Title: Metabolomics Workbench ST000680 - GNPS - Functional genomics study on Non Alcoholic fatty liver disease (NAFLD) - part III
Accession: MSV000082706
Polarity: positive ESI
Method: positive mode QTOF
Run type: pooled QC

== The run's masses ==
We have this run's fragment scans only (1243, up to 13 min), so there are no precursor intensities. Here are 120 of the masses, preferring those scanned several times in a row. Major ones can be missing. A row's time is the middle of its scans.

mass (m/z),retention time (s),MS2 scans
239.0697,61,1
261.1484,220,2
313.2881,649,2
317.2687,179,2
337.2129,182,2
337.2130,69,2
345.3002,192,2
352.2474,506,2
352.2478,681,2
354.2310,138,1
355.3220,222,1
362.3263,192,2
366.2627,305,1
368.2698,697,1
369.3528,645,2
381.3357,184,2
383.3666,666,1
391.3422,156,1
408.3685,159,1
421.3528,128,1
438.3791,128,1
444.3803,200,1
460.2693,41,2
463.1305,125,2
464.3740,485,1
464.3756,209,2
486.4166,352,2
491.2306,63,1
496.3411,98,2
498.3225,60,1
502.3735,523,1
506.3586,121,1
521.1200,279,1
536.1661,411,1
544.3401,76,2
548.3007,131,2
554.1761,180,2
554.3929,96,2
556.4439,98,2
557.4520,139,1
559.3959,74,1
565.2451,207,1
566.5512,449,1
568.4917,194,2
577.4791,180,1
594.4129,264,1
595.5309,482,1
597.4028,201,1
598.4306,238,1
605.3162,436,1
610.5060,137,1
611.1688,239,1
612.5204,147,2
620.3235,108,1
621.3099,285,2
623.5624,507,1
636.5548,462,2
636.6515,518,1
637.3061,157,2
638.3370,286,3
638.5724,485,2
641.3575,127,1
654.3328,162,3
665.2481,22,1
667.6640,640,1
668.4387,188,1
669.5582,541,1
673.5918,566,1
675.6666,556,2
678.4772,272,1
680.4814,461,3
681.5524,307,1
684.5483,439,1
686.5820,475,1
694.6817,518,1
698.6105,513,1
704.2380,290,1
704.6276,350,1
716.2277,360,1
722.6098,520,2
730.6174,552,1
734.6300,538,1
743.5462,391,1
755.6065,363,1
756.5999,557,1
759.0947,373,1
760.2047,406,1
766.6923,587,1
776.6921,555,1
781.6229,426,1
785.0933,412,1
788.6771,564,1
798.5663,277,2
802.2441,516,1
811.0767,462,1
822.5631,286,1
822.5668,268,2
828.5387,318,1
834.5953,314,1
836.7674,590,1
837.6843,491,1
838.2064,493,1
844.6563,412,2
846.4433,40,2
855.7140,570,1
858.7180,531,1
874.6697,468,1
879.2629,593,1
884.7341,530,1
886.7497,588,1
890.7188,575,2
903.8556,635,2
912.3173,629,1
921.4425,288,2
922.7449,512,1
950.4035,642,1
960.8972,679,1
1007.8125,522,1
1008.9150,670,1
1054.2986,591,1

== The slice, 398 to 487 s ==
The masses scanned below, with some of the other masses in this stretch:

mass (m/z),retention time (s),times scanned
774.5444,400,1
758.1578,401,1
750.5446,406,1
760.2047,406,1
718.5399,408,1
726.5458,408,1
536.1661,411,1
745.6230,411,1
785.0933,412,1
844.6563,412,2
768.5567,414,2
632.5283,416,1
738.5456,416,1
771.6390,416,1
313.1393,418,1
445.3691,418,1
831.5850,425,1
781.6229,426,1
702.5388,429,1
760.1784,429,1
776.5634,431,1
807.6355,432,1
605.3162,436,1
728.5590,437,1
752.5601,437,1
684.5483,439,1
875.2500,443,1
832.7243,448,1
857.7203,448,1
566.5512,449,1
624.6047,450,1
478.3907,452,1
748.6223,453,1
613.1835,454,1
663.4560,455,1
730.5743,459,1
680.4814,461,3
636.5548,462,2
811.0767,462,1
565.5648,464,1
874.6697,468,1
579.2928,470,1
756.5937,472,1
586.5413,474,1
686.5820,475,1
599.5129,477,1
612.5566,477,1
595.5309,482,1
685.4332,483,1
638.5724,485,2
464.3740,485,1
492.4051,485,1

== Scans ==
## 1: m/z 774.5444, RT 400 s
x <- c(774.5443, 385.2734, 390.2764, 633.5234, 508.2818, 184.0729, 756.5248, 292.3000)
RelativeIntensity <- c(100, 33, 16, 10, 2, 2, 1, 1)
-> Peaks explained: 508.2818 C27H43NO6P+, 385.2734 C25H37O3+, 184.0729 C5H15NO4P+. The ion is C45H77NO7P+. Class: Glycerophospholipids.

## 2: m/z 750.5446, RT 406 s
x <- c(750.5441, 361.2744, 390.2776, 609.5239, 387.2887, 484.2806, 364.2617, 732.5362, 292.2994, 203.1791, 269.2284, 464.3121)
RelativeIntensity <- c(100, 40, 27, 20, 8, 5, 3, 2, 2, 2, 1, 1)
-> Fragment formulas: 732.5362 C43H75NO6P+, 484.2806 C25H43NO6P+, 387.2887 C25H39O3+, 361.2744 C23H37O3+. Likely formula C43H76NO7P ([M+H]+, ion C43H77NO7P+). Class: Glycerophospholipids.

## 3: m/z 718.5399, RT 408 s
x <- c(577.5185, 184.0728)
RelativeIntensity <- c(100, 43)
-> Assigned product ions: 577.5185 C37H69O4+, 184.0728 C5H15NO4P+. The ion is C39H77NO8P+. Class: Glycerophospholipids.

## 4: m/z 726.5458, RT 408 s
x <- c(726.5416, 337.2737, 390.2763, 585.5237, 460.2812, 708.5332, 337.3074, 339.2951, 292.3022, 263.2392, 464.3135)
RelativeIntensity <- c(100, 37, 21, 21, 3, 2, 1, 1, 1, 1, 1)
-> Peaks explained: 708.5332 C41H75NO6P+, 585.5237 C39H69O3+, 460.2812 C23H43NO6P+, 337.2737 C21H37O3+. [M+H]+ of PE O-36:4, C41H76NO7P.

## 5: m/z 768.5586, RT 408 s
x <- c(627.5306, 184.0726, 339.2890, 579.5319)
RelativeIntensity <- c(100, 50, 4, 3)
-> Assigned ions: 627.5306 C41H71O4+, 184.0726 C5H15NO4P+. Likely formula C43H78NO8P ([M+H]+, ion C43H79NO8P+). Class: Glycerophospholipids.

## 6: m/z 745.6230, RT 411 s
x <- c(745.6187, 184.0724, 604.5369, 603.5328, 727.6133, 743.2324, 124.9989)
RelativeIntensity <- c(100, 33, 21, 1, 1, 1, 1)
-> [M+H]+ of SM 37:1;O2, C42H85N2O6P (rule-based lipid annotation). Sum composition; the individual chains are not resolved.

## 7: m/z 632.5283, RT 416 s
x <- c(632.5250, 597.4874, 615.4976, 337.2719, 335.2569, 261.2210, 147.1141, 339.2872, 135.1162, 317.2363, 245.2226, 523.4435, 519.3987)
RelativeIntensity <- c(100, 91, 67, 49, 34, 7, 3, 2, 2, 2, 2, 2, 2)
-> Assigned ions: 615.4976 C39H67O5+, 597.4874 C39H65O4+, 337.2719 C21H37O3+, 335.2569 C21H35O3+, 261.2210 C18H29O+. DG 18:2_18:3, C39H66O5, [M+NH4]+; diacylglycerol by its class-specific fragments.

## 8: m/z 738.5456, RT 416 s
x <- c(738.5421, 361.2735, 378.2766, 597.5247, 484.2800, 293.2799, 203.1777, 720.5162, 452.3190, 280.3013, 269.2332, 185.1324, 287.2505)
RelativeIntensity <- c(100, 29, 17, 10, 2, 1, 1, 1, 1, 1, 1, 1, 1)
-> Assigned ions: 597.5247 C40H69O3+, 361.2735 C23H37O3+. Likely formula C42H76NO7P ([M+H]+, ion C42H77NO7P+). Class: Glycerophospholipids.

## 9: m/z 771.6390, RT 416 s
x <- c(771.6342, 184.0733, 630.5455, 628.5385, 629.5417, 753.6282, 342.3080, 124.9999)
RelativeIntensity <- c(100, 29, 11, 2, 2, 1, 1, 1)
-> Level 3: SM 39:2;O2 | C44H87N2O6P | [M+H]+.

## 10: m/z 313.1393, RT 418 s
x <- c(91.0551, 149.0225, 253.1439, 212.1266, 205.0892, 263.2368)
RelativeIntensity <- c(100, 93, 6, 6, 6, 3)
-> Formula candidates: C14H21N2O6+, score 0.65. If right, neutral C14H20N2O6, [M+H]+. Under C14H21N2O6+: assigned ions: 212.1266 C11H18NO3+, 149.0225 C8H5O3+, 91.0551 C7H7+.

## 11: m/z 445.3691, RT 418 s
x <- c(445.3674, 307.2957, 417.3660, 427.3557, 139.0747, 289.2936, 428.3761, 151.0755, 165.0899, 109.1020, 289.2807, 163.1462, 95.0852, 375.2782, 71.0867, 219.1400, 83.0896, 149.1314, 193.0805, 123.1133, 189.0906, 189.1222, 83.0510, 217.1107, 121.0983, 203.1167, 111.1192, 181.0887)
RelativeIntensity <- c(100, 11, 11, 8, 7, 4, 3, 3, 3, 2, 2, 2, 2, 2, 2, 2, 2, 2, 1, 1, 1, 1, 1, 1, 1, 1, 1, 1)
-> Neutral losses: H2O to 427.3557. Best ion formula, uncertain: C29H49O3+. This spectrum alone may not be enough to confirm it.

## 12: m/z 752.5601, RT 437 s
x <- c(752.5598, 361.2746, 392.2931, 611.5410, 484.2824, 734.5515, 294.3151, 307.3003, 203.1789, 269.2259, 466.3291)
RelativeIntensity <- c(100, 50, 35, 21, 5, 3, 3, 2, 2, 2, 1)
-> Fragment formulas: 734.5515 C43H77NO6P+, 611.5410 C41H71O3+, 484.2824 C25H43NO6P+, 361.2746 C23H37O3+. [M+H]+ of PE O-38:5, C43H78NO7P.

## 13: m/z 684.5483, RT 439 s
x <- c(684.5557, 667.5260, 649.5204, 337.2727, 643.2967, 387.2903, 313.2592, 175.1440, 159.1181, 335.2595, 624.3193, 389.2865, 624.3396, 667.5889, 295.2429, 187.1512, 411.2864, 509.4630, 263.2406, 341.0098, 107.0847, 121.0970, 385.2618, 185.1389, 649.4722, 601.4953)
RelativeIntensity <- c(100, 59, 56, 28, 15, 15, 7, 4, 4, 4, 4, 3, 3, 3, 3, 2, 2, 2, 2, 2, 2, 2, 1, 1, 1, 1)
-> Best ion formula, uncertain: C43H72NO5+. What was isolated is the M+2 isotope of that ion.

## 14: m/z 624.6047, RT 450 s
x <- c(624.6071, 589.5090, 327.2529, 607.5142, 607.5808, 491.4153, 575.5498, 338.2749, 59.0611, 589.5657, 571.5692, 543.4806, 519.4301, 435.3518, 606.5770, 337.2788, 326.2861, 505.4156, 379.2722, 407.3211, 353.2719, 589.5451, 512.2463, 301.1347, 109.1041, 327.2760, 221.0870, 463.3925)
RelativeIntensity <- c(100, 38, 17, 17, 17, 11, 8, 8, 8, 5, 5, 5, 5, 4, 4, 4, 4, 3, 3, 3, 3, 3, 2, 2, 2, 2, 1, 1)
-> Neutral losses: H2O + NH3 to 589.5657. Low-mass fragments fit 59.0611 C2H7N2+.

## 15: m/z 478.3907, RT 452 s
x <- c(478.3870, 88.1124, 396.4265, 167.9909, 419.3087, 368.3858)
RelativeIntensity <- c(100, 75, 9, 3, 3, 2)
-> Best ion formula, uncertain: C29H52NO4+. Class: Steroids and steroid derivatives.

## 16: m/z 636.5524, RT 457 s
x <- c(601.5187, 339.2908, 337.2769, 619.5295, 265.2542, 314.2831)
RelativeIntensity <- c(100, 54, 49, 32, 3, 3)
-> Formula candidates: C37H75NNaO5+, score 0.16.

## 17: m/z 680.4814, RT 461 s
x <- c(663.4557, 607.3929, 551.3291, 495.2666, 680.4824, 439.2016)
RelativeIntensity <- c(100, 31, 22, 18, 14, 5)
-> Neutral losses: NH3 to 663.4557. Fragment formulas: 663.4557 C42H64O4P+, 607.3929 C38H56O4P+. [M+NH4]+ of C42H63O4P, probably Tris(2,4-di-tert-butylphenyl)phosphate, CC(C)(C)c1ccc(OP(=O)(Oc2ccc(C(C)(C)C)cc2C(C)(C)C)Oc2ccc(C(C)(C)C)cc2C(C)(C)C)c(C(C)(C)C)c1. Class: Organic phosphoric acids and derivatives.
Structure candidates for C42H63O4P [M+NH4]+, most likely first:
Tris(2,4-di-tert-butylphenyl)phosphate, CC(C)(C)c1ccc(OP(=O)(Oc2ccc(C(C)(C)C)cc2C(C)(C)C)Oc2ccc(C(C)(C)C)cc2C(C)(C)C)c(C(C)(C)C)c1 0.73
tris(3,5-ditert-butylphenyl) phosphate, CC(C)(C)c1cc(OP(=O)(Oc2cc(C(C)(C)C)cc(C(C)(C)C)c2)Oc2cc(C(C)(C)C)cc(C(C)(C)C)c2)cc(C(C)(C)C)c1 0.04
something else 0.23

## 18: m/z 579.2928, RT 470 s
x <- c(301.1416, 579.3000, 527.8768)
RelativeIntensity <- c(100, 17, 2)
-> Best ion formula, uncertain: C32H44NaO8+.

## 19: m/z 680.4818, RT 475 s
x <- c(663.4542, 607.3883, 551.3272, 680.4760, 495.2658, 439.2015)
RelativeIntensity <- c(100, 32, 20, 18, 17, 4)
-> Neutral losses: NH3 to 663.4542. Peaks explained: 663.4542 C42H64O4P+, 607.3883 C38H56O4P+, 551.3272 C34H48O4P+, 495.2658 C30H40O4P+. [M+NH4]+ of C42H63O4P, probably Tris(2,4-di-tert-butylphenyl)phosphate, CC(C)(C)c1ccc(OP(=O)(Oc2ccc(C(C)(C)C)cc2C(C)(C)C)Oc2ccc(C(C)(C)C)cc2C(C)(C)C)c(C(C)(C)C)c1. Class: Organic phosphoric acids and derivatives.
Structure candidates for C42H63O4P [M+NH4]+, most likely first:
Tris(2,4-di-tert-butylphenyl)phosphate, CC(C)(C)c1ccc(OP(=O)(Oc2ccc(C(C)(C)C)cc2C(C)(C)C)Oc2ccc(C(C)(C)C)cc2C(C)(C)C)c(C(C)(C)C)c1 0.73
tris(3,5-ditert-butylphenyl) phosphate, CC(C)(C)c1cc(OP(=O)(Oc2cc(C(C)(C)C)cc(C(C)(C)C)c2)Oc2cc(C(C)(C)C)cc(C(C)(C)C)c2)cc(C(C)(C)C)c1 0.04
something else 0.23

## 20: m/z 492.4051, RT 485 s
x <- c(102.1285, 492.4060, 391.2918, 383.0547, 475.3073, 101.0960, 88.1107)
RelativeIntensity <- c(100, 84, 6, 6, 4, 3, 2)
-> Best ion formula, uncertain: C30H54NO4+. A better scan would help confirm this.

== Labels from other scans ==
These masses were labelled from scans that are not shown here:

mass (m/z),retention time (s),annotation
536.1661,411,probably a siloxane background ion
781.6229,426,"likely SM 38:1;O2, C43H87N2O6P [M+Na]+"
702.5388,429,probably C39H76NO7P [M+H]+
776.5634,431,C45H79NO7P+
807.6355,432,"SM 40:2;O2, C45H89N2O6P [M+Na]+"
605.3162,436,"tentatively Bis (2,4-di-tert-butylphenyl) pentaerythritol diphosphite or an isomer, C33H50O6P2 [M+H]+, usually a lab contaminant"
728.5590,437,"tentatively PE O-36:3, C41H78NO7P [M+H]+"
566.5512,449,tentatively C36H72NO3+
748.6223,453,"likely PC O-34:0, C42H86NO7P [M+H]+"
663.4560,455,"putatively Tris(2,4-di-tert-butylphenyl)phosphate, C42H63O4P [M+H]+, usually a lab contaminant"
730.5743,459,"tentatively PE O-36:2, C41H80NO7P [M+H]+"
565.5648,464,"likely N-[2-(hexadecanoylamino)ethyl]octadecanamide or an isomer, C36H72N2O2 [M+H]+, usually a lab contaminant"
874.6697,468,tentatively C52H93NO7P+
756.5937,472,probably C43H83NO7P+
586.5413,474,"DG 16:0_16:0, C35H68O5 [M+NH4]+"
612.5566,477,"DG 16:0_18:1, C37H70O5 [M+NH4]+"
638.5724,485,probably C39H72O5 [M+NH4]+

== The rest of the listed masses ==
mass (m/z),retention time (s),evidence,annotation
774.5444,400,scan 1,C45H77NO7P+
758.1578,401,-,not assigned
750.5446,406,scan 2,probably C43H76NO7P [M+H]+
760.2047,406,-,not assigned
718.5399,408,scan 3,C39H77NO8P+
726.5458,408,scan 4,"PE O-36:4, C41H76NO7P [M+H]+"
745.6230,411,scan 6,"SM 37:1;O2, C42H85N2O6P [M+H]+"
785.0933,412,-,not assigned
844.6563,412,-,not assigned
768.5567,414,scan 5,probably C43H78NO8P [M+H]+
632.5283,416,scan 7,"DG 18:2_18:3, C39H66O5 [M+NH4]+"
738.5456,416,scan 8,probably C42H76NO7P [M+H]+
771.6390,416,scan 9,"SM 39:2;O2, C44H87N2O6P [M+H]+"
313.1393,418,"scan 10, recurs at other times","not assigned (perhaps background, or a peak's tail)"
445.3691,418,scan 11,tentatively C29H49O3+
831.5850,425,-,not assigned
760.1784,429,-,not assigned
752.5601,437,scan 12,"PE O-38:5, C43H78NO7P [M+H]+"
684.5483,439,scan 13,perhaps an isotope peak of C43H72NO5+
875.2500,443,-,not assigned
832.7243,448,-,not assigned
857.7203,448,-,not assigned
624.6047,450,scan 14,not assigned
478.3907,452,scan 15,tentatively C29H52NO4+
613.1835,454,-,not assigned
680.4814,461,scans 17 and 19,"likely Tris(2,4-di-tert-butylphenyl)phosphate, C42H63O4P [M+NH4]+, usually a lab contaminant"
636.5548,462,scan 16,not assigned
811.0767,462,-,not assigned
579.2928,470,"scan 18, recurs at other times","tentatively C32H44NaO8+ (perhaps background, or a peak's tail)"
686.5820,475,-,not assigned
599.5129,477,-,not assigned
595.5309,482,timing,probably [M+H]+ of the molecule that gives 612.5566 (DG 16:0_18:1)
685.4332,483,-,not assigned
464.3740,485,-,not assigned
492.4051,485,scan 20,tentatively C30H54NO4+

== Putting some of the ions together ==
- At 477 s, 2 masses probably come from one molecule, DG 16:0_18:1 (C37H70O5): 612.5566 [M+NH4]+ and 595.5309 [M+H]+.